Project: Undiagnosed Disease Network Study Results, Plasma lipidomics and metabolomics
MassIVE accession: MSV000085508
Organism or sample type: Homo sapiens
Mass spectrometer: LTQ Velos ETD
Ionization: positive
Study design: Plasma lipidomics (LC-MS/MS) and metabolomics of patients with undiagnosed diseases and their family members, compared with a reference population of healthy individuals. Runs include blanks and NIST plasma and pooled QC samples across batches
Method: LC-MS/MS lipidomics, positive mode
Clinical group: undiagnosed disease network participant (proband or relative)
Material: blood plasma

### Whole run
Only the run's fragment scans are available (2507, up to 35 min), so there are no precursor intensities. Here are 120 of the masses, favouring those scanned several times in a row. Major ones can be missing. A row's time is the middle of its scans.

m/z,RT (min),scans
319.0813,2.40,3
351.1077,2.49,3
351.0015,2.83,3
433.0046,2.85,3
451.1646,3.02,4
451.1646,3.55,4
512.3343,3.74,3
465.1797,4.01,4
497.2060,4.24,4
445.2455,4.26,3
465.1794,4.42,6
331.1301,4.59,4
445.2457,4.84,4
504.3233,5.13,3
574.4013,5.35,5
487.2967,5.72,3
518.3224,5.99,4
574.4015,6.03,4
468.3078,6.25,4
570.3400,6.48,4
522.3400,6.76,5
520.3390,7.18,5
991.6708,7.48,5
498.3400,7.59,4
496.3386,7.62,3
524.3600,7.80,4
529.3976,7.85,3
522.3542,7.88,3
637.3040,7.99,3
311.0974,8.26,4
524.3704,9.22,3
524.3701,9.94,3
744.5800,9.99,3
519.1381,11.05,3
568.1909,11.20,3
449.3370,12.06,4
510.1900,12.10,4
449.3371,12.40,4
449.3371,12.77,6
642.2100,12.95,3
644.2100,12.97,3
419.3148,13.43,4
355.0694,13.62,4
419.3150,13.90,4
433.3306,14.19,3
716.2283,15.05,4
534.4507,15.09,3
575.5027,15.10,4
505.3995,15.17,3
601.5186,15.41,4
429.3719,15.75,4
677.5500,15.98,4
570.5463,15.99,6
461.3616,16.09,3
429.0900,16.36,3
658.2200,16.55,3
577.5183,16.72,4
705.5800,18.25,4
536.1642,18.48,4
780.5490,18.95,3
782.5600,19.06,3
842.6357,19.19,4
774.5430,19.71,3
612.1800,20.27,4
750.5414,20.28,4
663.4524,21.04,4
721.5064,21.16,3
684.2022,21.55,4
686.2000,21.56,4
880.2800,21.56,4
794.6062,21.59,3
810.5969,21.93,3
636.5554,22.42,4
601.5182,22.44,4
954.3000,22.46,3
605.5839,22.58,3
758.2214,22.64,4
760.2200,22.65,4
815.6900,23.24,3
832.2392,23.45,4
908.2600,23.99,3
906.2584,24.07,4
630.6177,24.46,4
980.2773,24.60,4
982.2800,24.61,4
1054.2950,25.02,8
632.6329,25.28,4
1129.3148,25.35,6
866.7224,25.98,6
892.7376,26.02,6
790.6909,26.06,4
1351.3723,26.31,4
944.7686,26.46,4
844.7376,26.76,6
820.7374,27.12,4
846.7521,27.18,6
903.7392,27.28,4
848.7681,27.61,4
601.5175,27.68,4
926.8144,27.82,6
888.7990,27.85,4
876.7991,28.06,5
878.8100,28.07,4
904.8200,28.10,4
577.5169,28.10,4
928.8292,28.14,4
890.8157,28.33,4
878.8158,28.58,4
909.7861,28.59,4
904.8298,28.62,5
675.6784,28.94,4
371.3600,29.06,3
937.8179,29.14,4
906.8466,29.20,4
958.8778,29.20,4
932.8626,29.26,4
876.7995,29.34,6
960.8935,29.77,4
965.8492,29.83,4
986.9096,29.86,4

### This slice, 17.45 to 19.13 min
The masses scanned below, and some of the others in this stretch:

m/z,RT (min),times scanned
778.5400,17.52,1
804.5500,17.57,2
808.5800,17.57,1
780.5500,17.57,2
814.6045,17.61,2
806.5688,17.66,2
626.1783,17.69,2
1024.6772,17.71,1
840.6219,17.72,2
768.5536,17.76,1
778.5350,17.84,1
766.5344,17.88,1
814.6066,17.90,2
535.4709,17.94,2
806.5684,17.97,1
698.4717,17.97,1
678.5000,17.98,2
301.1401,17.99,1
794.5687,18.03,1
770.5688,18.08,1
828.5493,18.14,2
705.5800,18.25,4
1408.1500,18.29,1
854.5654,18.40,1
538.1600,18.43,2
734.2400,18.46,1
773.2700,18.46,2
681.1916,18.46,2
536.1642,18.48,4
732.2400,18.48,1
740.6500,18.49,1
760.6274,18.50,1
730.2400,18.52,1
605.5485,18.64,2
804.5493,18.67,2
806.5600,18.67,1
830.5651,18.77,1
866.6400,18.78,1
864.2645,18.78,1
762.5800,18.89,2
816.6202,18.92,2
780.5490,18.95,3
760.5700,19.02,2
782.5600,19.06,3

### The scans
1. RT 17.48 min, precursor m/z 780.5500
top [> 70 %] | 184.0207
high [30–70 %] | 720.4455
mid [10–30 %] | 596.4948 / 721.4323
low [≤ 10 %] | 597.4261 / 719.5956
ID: Best ion formula, uncertain: C44H79NO8P+.

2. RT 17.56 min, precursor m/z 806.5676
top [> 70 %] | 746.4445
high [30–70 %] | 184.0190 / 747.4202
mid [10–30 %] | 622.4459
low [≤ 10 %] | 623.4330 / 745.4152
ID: Composition C46H81NO8P+; not identified further. This scan alone may not settle the call. Some main peaks are unassigned, so the spectrum may be mixed.

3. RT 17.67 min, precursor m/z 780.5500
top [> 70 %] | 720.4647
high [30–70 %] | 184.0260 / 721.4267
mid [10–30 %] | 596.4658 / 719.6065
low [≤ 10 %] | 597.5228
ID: Best ion formula, uncertain: C44H79NO8P+. This scan alone may not settle the call. Some main peaks are unassigned, so the spectrum may be mixed.

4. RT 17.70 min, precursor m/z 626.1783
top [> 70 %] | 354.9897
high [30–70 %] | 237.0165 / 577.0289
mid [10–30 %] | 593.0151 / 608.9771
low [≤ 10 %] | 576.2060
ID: Likely siloxane background ion. This scan alone may not settle the call.

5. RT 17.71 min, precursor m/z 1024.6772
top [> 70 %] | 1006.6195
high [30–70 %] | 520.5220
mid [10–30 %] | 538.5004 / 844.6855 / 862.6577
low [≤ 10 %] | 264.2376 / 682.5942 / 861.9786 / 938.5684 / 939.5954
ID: Best ion formula, uncertain: C52H98NO18+. This scan alone may not settle the call. Some main peaks are unassigned, so the spectrum may be mixed.

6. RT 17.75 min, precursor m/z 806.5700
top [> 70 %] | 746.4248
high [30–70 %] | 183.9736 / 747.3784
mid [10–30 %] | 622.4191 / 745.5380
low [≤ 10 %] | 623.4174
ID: Best ion formula, uncertain: C46H81NO8P+. This scan alone may not settle the call. Some main peaks are unassigned, so the spectrum may be mixed.

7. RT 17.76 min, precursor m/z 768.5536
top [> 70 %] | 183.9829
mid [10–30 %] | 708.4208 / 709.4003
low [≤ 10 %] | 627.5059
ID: Best ion formula, uncertain: C43H79NO8P+. This scan alone may not settle the call. Some main peaks are unassigned, so the spectrum may be mixed.

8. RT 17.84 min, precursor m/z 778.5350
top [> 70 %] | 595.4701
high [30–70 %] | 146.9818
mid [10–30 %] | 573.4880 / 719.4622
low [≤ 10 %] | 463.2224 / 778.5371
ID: Best ion formula, uncertain: C42H78NNaO8P+. Likely class: Glycerophospholipids.
Peak formulas, by exact mass: 146.9818 C2H5NaO4P+ | 463.2224 C23H37NaO6P+ | 573.4880 C37H65O4+ | 719.4622 C39H69NaO8P+ | 778.5371 C42H78NNaO8P+ precursor

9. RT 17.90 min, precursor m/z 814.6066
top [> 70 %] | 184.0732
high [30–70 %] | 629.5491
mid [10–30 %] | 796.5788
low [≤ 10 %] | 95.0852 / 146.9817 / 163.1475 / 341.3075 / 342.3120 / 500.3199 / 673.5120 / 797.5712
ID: Fragments with one fitting formula: 163.1475 C12H19+, 95.0852 C7H11+. No confident formula. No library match.

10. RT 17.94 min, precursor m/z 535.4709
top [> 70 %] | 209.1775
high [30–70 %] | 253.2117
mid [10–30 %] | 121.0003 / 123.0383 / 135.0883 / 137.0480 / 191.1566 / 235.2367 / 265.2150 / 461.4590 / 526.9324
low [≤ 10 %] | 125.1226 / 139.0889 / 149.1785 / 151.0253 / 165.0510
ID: Composition C34H63O4+; not identified further. This scan alone may not settle the call. Some main peaks are unassigned, so the spectrum may be mixed.

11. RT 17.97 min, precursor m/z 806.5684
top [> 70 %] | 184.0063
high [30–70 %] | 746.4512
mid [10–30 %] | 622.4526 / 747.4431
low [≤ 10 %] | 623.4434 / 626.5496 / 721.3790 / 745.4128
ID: Best ion formula, uncertain: C46H81NO8P+.

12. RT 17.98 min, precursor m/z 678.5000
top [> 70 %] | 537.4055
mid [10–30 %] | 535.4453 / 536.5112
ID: Best ion formula, uncertain: C44H69ClNO2+. This scan alone may not settle the call.

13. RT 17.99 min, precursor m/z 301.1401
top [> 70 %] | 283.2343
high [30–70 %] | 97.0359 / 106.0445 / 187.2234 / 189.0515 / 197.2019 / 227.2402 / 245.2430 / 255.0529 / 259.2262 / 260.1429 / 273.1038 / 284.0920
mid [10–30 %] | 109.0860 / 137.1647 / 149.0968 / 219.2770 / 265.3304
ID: Best ion formula, uncertain: C16H22NaO4+. This scan alone may not settle the call.

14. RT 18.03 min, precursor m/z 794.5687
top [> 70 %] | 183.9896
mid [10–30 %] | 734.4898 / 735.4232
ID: Best ion formula, uncertain: C45H81NO8P+. Some main peaks are unassigned, so the spectrum may be mixed.

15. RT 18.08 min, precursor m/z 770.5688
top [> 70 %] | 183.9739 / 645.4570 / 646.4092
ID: Best ion formula, uncertain: C43H81NO8P+. Some main peaks are unassigned, so the spectrum may be mixed.

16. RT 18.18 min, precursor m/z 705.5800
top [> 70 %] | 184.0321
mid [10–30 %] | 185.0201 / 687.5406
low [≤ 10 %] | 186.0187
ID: Best ion formula, uncertain: C40H82O7P+. This scan alone may not settle the call.

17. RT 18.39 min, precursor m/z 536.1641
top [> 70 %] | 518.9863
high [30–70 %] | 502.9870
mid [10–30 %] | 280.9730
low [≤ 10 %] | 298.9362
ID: Likely siloxane background ion. This scan alone may not settle the call.

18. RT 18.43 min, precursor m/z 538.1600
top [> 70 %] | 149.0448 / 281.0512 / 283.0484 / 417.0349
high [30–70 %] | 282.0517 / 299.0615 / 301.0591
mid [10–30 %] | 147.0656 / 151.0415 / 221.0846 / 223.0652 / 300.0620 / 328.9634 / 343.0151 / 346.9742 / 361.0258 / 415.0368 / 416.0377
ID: Fragments with one fitting formula: 149.0448 C5H9O5+, 147.0656 C6H11O4+. No confident formula. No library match.

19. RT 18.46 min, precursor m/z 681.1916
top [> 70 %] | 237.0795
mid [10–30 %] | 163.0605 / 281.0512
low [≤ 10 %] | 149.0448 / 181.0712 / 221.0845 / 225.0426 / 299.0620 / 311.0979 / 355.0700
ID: Fragments with one fitting formula: 163.0605 C6H11O5+, 149.0448 C5H9O5+. Possible markers: 163.0605 (hexose oxonium). No confident formula. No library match.

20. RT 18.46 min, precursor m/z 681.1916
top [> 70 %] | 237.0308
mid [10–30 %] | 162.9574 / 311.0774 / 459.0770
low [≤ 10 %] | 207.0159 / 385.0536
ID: Candidate ion formulas, none certain: C34H37N2O9S2+ 0.10. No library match.

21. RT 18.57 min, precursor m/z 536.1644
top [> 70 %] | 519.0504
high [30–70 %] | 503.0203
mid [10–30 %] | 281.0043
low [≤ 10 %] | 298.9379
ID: Likely siloxane background ion. This scan alone may not settle the call.

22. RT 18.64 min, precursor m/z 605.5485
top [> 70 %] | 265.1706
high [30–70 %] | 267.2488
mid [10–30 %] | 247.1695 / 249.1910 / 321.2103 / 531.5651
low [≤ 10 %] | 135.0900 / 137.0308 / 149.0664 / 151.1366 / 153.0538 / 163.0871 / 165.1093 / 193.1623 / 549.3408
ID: Composition C39H73O4+; not identified further. This scan alone may not settle the call. Some main peaks are unassigned, so the spectrum may be mixed.

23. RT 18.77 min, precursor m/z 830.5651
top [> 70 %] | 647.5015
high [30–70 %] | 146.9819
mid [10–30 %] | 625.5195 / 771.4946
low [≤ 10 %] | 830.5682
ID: Ion C46H82NNaO8P+, likely [M+Na]+ of C46H82NO8P; structure open. Likely class: Glycerophospholipids.
Peak formulas, by exact mass: 146.9819 C2H5NaO4P+ | 625.5195 C41H69O4+ | 771.4946 C43H73NaO8P+ | 830.5682 C46H82NNaO8P+ precursor

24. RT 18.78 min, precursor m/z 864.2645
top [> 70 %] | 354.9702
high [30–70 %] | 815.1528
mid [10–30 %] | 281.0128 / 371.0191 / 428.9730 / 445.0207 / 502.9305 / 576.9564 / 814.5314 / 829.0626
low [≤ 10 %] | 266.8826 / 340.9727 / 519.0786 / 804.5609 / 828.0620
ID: Likely siloxane background ion. This scan alone may not settle the call.

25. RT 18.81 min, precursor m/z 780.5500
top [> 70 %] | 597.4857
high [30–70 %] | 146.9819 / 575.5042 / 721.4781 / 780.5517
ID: Ion C42H80NNaO8P+, likely [M+Na]+ of C42H80NO8P; structure open. Likely class: Glycerophospholipids.
Peak formulas, by exact mass: 146.9819 C2H5NaO4P+ | 575.5042 C37H67O4+ | 721.4781 C39H71NaO8P+ | 780.5517 C42H80NNaO8P+ precursor

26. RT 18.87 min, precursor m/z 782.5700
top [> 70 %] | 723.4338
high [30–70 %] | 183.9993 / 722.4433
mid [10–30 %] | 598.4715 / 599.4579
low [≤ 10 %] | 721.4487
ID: Best ion formula, uncertain: C44H81NO8P+. This scan alone may not settle the call. Some main peaks are unassigned, so the spectrum may be mixed.

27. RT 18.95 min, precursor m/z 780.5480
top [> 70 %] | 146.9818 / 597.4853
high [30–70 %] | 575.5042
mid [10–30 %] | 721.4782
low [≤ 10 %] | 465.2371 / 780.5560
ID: Ion C42H80NNaO8P+, likely [M+Na]+ of C42H80NO8P; structure open.
Peak formulas, by exact mass: 146.9818 C2H5NaO4P+ | 465.2371 C23H39NaO6P+ | 575.5042 C37H67O4+ | 721.4782 C39H71NaO8P+ | 780.5560 C42H80NNaO8P+ precursor

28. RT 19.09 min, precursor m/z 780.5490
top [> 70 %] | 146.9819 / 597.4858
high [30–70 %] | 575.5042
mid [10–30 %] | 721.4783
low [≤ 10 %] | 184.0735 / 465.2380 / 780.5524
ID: Ion C42H80NNaO8P+, likely [M+Na]+ of C42H80NO8P; structure open. Likely class: Glycerophospholipids.
Peak formulas, by exact mass: 146.9819 C2H5NaO4P+ | 465.2380 C23H39NaO6P+ | 575.5042 C37H67O4+ | 721.4783 C39H71NaO8P+ | 780.5524 C42H80NNaO8P+ precursor

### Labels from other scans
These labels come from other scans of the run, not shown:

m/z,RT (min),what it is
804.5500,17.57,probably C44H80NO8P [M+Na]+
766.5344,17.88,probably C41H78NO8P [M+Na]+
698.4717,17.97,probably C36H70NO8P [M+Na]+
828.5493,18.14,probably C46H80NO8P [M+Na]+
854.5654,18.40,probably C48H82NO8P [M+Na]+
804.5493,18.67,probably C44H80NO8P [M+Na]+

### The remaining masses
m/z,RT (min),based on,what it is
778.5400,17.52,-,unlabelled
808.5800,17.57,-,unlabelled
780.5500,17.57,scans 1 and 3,tentatively C44H79NO8P+
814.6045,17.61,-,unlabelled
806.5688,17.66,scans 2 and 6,probably C46H81NO8P+ (the spectrum may be mixed)
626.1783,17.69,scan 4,probably a siloxane background ion
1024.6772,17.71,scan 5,tentatively C52H98NO18+ (the spectrum may be mixed)
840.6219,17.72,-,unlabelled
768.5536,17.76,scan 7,tentatively C43H79NO8P+ (the spectrum may be mixed)
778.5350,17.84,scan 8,tentatively C42H78NNaO8P+
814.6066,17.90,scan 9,unlabelled
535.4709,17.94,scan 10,probably C34H63O4+ (the spectrum may be mixed)
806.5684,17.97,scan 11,tentatively C46H81NO8P+
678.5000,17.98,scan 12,tentatively C44H69ClNO2+
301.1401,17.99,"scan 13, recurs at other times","tentatively C16H22NaO4+ (perhaps background, or a peak's tail)"
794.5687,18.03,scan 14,tentatively C45H81NO8P+ (the spectrum may be mixed)
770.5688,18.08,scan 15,tentatively C43H81NO8P+ (the spectrum may be mixed)
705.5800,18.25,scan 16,tentatively C40H82O7P+
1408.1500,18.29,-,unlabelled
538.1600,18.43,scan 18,unlabelled
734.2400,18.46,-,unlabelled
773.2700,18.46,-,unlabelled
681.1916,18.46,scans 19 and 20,unlabelled
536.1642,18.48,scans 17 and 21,probably a siloxane background ion
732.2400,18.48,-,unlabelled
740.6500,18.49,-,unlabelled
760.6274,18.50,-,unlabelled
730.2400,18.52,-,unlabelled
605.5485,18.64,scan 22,probably C39H73O4+ (the spectrum may be mixed)
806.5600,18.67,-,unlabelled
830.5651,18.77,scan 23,probably C46H82NO8P [M+Na]+
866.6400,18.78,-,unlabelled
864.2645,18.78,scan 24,probably a siloxane background ion
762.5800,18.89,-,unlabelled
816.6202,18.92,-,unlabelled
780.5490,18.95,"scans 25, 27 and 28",probably C42H80NO8P [M+Na]+
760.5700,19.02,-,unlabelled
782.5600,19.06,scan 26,tentatively C44H81NO8P+ (the spectrum may be mixed)